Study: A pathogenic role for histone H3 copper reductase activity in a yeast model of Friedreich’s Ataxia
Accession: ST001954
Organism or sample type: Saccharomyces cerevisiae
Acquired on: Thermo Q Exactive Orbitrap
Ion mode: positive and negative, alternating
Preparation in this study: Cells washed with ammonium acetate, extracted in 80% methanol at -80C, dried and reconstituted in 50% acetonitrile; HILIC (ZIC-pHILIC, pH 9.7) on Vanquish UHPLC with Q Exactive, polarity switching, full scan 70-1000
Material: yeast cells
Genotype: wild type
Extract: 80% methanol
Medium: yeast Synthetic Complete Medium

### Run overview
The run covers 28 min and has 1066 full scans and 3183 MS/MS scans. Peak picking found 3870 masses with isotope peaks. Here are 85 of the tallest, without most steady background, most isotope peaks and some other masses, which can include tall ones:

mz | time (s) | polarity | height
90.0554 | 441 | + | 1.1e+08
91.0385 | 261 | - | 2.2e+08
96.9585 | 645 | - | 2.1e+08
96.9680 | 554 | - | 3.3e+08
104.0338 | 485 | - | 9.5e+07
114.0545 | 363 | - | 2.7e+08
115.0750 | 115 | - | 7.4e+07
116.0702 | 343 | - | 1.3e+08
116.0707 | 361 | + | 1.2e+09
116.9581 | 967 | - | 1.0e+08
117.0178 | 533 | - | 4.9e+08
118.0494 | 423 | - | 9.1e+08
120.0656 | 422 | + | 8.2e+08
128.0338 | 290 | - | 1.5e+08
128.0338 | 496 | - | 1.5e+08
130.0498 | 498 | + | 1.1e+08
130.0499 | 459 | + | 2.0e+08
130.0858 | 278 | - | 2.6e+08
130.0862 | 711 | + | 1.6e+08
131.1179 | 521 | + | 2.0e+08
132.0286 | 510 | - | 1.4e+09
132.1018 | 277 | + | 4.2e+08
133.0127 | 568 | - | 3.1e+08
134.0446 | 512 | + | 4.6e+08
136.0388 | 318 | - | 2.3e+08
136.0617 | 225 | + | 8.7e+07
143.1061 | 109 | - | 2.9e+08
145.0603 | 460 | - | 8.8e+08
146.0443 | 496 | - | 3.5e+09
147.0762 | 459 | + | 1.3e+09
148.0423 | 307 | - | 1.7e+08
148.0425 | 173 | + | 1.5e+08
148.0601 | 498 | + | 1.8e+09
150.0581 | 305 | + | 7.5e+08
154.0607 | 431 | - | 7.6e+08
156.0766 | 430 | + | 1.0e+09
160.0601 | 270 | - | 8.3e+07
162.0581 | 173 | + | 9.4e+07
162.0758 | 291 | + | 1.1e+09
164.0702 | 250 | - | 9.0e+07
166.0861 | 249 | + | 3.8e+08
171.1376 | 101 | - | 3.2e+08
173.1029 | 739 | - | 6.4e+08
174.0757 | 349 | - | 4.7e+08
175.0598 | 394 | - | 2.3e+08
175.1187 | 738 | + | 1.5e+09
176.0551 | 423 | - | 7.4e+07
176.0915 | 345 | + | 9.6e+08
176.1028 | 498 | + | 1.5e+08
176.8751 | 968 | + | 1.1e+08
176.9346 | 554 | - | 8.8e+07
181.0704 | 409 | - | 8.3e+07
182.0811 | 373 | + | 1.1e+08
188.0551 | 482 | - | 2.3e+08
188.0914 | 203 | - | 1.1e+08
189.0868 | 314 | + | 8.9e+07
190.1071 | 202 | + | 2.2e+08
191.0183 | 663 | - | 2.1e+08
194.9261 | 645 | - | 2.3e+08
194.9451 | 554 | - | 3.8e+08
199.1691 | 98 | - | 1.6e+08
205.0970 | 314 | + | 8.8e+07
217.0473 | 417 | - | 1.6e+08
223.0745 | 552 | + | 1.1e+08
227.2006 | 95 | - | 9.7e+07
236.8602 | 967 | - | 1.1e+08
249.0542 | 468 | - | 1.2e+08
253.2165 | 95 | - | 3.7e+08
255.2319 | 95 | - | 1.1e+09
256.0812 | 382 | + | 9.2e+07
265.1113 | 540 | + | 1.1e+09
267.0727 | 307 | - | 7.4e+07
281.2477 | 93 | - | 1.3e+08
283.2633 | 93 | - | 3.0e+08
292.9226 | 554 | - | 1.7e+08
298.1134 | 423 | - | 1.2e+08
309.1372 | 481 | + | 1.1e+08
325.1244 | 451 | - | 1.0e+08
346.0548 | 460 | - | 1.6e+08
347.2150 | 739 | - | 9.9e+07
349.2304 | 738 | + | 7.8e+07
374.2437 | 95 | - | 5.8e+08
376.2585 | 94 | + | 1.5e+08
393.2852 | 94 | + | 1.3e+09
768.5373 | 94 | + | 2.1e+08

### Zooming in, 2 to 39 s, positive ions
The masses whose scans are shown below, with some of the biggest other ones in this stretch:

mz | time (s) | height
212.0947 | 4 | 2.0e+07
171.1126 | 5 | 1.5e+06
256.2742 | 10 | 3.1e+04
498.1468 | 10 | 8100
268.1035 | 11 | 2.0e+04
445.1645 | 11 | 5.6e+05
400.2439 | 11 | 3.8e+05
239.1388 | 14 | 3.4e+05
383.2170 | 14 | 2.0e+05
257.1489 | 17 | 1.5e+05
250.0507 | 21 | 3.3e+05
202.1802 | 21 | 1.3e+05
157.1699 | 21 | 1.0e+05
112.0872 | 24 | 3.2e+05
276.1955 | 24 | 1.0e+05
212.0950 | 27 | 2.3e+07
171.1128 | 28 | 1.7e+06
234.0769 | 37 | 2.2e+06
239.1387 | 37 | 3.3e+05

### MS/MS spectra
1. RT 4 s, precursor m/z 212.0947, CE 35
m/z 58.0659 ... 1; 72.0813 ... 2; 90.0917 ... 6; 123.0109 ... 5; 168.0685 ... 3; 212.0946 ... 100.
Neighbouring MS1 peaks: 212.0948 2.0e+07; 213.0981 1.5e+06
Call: Ion formula C7H18NO4S+; adduct and structure open. Estimated probability 1.00. Class: Organic sulfonic acids and derivatives.
Annotated peaks:
- 212.0946 = precursor
- 168.0685 = C5H14NO3S+ (C2H4O lost)
- 123.0109 = C3H7O3S+ (C4H11NO lost)
- 90.0917 = C4H12NO+
- 72.0813 = C4H10N+
- 58.0659 = C3H8N+

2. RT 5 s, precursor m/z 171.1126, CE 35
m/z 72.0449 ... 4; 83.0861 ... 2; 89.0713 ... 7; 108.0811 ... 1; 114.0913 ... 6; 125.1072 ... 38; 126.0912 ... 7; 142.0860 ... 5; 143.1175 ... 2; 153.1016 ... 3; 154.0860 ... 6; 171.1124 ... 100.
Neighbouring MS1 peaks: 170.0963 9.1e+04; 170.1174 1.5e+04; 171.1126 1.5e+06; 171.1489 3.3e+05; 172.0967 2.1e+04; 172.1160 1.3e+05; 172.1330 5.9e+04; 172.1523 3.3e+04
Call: Ion formula C8H15N2O2+; adduct and structure open. Estimated probability 0.99.
Annotated peaks:
- 171.1124 = precursor
- 154.0860 = C8H12NO2+ (NH3 lost)
- 153.1016 = C8H13N2O+ (H2O lost)
- 143.1175 = C7H15N2O+ (CO lost)
- 142.0860 = C7H12NO2+ (CH3N lost)
- 126.0912 = C7H12NO+ (CH3NO lost)
- 125.1072 = C7H13N2+ (CH2O2 lost)
- 114.0913 = C6H12NO+ (C2H3NO lost)
- 89.0713 = C3H9N2O+ (C5H6O lost)
- 83.0861 = C6H11+ (C2H4N2O2 lost)
- 72.0449 = C3H6NO+ (C5H9NO lost)

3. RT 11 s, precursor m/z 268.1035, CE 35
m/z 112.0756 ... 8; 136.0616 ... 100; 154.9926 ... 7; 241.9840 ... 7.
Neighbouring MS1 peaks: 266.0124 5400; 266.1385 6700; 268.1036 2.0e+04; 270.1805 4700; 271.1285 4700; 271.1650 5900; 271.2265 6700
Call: Likely formula C10H13N5O4 ([M+H]+, ion C10H14N5O4+). Estimated probability 0.77.
Structure candidates for C10H13N5O4 [M+H]+, most likely first:
- 27% Adenosine, Nc1ncnc2c1ncn2C1OC(CO)C(O)C1O
- 4% 2-(hydroxymethyl)-5-(2-imino-1H-purin-9-yl)oxolane-3,4-diol, N=c1nc2c(c[nH]1)ncn2C1OC(CO)C(O)C1O
- 69% not listed
Annotated peaks:
- 136.0616 = C5H6N5+
- 112.0756 = C6H10NO+

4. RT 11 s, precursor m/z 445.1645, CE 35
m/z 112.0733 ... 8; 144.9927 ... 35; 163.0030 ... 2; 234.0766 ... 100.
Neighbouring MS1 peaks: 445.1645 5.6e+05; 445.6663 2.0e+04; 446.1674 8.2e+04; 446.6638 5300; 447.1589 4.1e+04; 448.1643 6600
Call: Best ion formula, uncertain: C14H34N2NaO8S2+. Estimated probability 0.69.
Annotated peaks:
- 112.0733 = C4H11NNaO+

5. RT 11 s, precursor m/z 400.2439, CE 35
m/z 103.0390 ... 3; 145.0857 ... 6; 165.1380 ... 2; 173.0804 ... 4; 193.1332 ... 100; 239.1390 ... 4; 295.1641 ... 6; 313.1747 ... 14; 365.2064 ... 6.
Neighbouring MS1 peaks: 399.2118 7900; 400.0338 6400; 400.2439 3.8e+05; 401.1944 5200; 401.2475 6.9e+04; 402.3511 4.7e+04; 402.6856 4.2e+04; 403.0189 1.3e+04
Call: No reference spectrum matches. Candidate ion formulas, none certain: C19H34N3O6+, score 0.67. If right, neutral C19H33N3O6, [M+H]+. If C19H34N3O6+: assigned ions: 365.2064 C19H29N2O5+, 313.1747 C15H25N2O5+, 295.1641 C15H23N2O4+, 193.1332 C11H17N2O+, 145.0857 C7H13O3+.

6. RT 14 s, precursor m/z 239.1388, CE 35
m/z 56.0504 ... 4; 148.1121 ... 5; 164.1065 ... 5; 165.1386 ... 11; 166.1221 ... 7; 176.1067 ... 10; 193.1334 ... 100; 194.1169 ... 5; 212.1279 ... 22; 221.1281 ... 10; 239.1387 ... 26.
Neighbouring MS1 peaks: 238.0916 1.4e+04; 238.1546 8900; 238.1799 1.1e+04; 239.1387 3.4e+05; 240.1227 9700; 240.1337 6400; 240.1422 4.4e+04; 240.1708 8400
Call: Ion formula C12H19N2O3+; adduct and structure open. Estimated probability 0.98. Class: Carboxylic acids and derivatives.
Structure candidates for C12H18N2O3 [M+H]+, most likely first:
- 4% O=C(O)C1C2CNCC(C2)C2CCCC(=O)N21
- 4% 2-amino-6-(2-formyl-5-methylpyrrol-1-yl)hexanoic acid, Cc1ccc(C=O)n1CCCCC(N)C(=O)O (in silico)
- 3% O=C(O)C1CC2(CN1)CC1(CCCC1)NC2=O
- 89% not listed
Annotated peaks:
- 239.1387 = precursor
- 221.1281 = C12H17N2O2+ (H2O lost)
- 212.1279 = C11H18NO3+ (HCN lost)
- 194.1169 = C11H16NO2+ (CH3NO lost)
- 193.1334 = C11H17N2O+ (CH2O2 lost)
- 176.1067 = C11H14NO+ (CH5NO2 lost)
- 166.1221 = C10H16NO+ (C2H3NO2 lost)
- 165.1386 = C10H17N2+ (C2H2O3 lost)
- 164.1065 = C10H14NO+ (C2H5NO2 lost)
- 148.1121 = C10H14N+ (C2H5NO3 lost)

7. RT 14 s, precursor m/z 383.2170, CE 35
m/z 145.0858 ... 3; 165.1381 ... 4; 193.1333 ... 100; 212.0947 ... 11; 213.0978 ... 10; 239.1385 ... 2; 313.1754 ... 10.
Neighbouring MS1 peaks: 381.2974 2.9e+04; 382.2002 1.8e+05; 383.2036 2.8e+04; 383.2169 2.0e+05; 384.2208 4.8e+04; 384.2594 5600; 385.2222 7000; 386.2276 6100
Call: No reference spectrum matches. Candidate ion formulas, none certain: C19H31N2O6+, score 0.45.

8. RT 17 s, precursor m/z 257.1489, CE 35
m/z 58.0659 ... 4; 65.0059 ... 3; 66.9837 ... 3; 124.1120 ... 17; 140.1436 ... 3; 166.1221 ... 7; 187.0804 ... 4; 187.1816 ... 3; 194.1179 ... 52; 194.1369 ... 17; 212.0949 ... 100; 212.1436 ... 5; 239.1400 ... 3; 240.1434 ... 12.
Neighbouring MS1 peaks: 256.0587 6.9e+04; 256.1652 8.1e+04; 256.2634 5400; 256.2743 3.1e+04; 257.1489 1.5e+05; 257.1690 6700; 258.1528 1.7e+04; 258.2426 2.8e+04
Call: Best ion formula, uncertain: C12H21N2O4+. This ion alone may not settle the call. Much of the strong signal is not assigned to this ion.

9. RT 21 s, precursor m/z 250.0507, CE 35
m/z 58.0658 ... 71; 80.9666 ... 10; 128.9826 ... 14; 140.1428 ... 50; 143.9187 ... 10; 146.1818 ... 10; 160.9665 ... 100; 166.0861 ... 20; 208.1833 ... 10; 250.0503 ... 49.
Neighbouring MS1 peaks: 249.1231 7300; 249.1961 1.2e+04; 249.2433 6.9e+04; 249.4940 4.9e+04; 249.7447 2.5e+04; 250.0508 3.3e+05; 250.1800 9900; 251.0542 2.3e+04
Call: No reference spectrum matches. No formula scored well. By mass alone: 58.0658 C3H8N+.

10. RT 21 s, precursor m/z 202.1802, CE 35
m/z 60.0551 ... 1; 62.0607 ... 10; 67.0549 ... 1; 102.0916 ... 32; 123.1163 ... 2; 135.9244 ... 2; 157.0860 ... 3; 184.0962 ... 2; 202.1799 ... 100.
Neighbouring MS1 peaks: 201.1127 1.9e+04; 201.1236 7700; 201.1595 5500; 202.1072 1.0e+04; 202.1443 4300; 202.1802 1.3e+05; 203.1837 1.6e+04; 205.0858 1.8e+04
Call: [M+H]+ of C11H23NO2; a weak lead is 4-Hydroxy-1-(2-hydroxyethyl)-2,2,6,6-tetramethylpiperidine, CC1(C)CC(O)CC(C)(C)N1CCO or something close to it. Estimated probability 0.52. Class: Piperidines.
Structure candidates for C11H23NO2 [M+H]+, most likely first:
- 38% 4-Hydroxy-1-(2-hydroxyethyl)-2,2,6,6-tetramethylpiperidine, CC1(C)CC(O)CC(C)(C)N1CCO
- 4% 1-(2-hydroxyethyl)-2,2,5,6-tetramethylpiperidin-4-ol, CC1C(O)CC(C)(C)N(CCO)C1C
- 4% 1-(2-hydroxyethyl)-2,2,5,5-tetramethylpiperidin-4-ol, CC1(C)CN(CCO)C(C)(C)CC1O
- 54% not listed
Annotated peaks:
- 202.1799 = precursor
- 123.1163 = C9H15+
- 102.0916 = C5H12NO+
- 67.0549 = C5H7+
- 62.0607 = C2H8NO+

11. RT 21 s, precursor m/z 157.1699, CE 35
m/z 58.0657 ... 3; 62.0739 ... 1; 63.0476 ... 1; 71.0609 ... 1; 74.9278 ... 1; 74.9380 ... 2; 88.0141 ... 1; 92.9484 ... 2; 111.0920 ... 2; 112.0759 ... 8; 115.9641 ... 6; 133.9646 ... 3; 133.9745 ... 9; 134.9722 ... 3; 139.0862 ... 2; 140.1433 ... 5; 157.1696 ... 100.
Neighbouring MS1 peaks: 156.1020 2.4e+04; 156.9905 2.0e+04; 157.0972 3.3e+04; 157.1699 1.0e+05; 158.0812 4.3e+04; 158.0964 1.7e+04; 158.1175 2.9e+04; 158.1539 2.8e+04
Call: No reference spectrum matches. No formula scored well. Precursor loses NH3 to 140.1433. By mass alone: 140.1433 C9H18N+, 71.0609 C3H7N2+, 58.0657 C3H8N+.

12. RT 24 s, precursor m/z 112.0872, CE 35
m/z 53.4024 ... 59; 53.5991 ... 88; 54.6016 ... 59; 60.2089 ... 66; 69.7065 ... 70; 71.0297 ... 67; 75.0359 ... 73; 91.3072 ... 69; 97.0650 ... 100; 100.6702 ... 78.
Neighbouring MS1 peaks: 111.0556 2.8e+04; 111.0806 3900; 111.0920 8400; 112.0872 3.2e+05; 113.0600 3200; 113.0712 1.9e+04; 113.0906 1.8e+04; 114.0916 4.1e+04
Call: Best ion formula, uncertain: C5H10N3+. A better scan would help confirm this. Much of the strong signal is not assigned to this ion.

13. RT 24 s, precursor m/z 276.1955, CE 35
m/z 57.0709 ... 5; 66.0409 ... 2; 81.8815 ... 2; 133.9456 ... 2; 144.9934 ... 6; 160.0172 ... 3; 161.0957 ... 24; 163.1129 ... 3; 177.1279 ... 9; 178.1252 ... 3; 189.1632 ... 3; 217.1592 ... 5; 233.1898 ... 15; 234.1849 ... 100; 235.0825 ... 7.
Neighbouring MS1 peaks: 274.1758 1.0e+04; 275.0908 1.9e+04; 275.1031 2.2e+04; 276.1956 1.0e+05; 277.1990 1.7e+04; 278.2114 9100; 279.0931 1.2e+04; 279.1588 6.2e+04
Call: Ion formula C17H26NO2+; adduct and structure open. Estimated probability 0.93.
Structure candidates for C17H25NO2 [M+H]+, most likely first:
- 10% CC(C)(C)c1cc(C2CC(=O)N2)cc(C(C)(C)C)c1O (in silico)
- 3% 3-(3,5-ditert-butyl-2-hydroxyphenyl)prop-2-enamide, CC(C)(C)c1cc(C=CC(N)=O)c(O)c(C(C)(C)C)c1
- 87% not listed
Annotated peaks:
- 234.1849 = C15H24NO+ (C2H2O lost)
- 233.1898 = C16H25O+ (HNCO lost)
- 217.1592 = C15H21O+ (C2H5NO lost)
- 177.1279 = C12H17O+ (C5H9NO lost)
- 161.0957 = C11H13O+
- 57.0709 = C4H9+

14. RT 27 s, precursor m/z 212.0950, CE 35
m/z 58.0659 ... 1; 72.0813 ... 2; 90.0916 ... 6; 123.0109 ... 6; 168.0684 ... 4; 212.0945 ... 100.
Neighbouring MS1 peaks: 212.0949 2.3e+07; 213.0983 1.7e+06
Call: Ion formula C7H18NO4S+; adduct and structure open. Estimated probability 1.00. Class: Organic sulfonic acids and derivatives.
Annotated peaks:
- 212.0945 = precursor
- 168.0684 = C5H14NO3S+ (C2H4O lost)
- 123.0109 = C3H7O3S+ (C4H11NO lost)
- 90.0916 = C4H12NO+
- 72.0813 = C4H10N+
- 58.0659 = C3H8N+

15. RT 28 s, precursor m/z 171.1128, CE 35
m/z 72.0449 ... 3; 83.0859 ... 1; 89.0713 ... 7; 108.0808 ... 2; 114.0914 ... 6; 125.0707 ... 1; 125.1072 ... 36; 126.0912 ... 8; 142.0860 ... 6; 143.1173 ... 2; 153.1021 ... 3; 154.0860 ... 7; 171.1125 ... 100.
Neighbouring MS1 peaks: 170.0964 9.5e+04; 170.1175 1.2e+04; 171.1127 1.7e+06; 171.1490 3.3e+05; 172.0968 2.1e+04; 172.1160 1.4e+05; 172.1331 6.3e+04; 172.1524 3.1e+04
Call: Ion formula C8H15N2O2+; adduct and structure open. Estimated probability 0.99.
Annotated peaks:
- 171.1125 = precursor
- 154.0860 = C8H12NO2+ (NH3 lost)
- 153.1021 = C8H13N2O+ (H2O lost)
- 143.1173 = C7H15N2O+ (CO lost)
- 142.0860 = C7H12NO2+ (CH3N lost)
- 126.0912 = C7H12NO+ (CH3NO lost)
- 125.1072 = C7H13N2+ (CH2O2 lost)
- 114.0914 = C6H12NO+ (C2H3NO lost)
- 108.0808 = C7H10N+ (CH5NO2 lost)
- 89.0713 = C3H9N2O+ (C5H6O lost)
- 72.0449 = C3H6NO+ (C5H9NO lost)

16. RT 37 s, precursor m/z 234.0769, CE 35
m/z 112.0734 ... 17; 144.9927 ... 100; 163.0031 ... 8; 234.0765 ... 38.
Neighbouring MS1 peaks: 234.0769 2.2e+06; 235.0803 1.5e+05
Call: Likely formula C7H17NO4S ([M+Na]+, ion C7H17NNaO4S+). Estimated probability 0.88. Class: Organic sulfonic acids and derivatives.
Structure candidates for C7H17NO4S [M+Na]+, most likely first:
- 33% C[N+](C)(CCO)CCCS(=O)(=O)[O-]
- 67% not listed
Annotated peaks:
- 234.0765 = precursor
- 163.0031 = C3H8NaO4S+ (C4H9N lost)
- 144.9927 = C3H6NaO3S+ (C4H11NO lost)
- 112.0734 = C4H11NNaO+

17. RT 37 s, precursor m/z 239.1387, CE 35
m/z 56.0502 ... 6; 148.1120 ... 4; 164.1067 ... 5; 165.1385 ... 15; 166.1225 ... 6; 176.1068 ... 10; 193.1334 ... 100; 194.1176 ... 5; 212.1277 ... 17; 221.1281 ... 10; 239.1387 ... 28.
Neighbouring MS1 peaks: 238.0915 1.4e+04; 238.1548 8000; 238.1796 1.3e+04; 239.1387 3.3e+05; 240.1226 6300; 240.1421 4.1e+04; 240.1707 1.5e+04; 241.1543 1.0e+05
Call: Ion formula C12H19N2O3+; adduct and structure open. Estimated probability 0.98. Class: Carboxylic acids and derivatives.
Structure candidates for C12H18N2O3 [M+H]+, most likely first:
- 4% O=C(O)C1C2CNCC(C2)C2CCCC(=O)N21
- 4% 2-amino-6-(2-formyl-5-methylpyrrol-1-yl)hexanoic acid, Cc1ccc(C=O)n1CCCCC(N)C(=O)O (in silico)
- 3% O=C(O)C1CC2(CN1)CC1(CCCC1)NC2=O
- 89% not listed
Annotated peaks:
- 239.1387 = precursor
- 221.1281 = C12H17N2O2+ (H2O lost)
- 212.1277 = C11H18NO3+ (HCN lost)
- 194.1176 = C11H16NO2+ (CH3NO lost)
- 193.1334 = C11H17N2O+ (CH2O2 lost)
- 176.1068 = C11H14NO+ (CH5NO2 lost)
- 166.1225 = C10H16NO+ (C2H3NO2 lost)
- 165.1385 = C10H17N2+ (C2H2O3 lost)
- 164.1067 = C10H14NO+ (C2H5NO2 lost)
- 56.0502 = C3H6N+

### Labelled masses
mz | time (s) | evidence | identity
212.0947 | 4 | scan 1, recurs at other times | C7H18NO4S+ (perhaps background, or a peak's tail)
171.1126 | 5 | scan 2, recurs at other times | C8H15N2O2+ (perhaps background, or a peak's tail)
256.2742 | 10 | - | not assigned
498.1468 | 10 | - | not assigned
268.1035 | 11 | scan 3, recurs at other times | probably C10H13N5O4 [M+H]+ (perhaps background, or a peak's tail)
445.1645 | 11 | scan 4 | tentatively C14H34N2NaO8S2+
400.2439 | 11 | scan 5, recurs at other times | not assigned (perhaps background, or a peak's tail)
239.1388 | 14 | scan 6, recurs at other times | C12H19N2O3+ (perhaps background, or a peak's tail)
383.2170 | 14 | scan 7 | not assigned
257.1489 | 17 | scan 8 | tentatively C12H21N2O4+ (the spectrum may be mixed)
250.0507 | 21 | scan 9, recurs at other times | not assigned (perhaps background, or a peak's tail)
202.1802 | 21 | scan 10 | tentatively 4-Hydroxy-1-(2-hydroxyethyl)-2,2,6,6-tetramethylpiperidine or an isomer, C11H23NO2 [M+H]+, usually a lab contaminant
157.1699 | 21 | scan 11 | not assigned
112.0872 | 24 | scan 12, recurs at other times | tentatively C5H10N3+ (the spectrum may be mixed) (perhaps background, or a peak's tail)
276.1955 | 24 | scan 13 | C17H26NO2+
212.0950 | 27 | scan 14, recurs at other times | C7H18NO4S+ (perhaps background, or a peak's tail)
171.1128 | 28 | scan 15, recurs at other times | C8H15N2O2+ (perhaps background, or a peak's tail)
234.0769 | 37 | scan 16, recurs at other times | probably C7H17NO4S [M+Na]+ (perhaps background, or a peak's tail)
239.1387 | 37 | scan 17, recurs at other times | C12H19N2O3+ (perhaps background, or a peak's tail)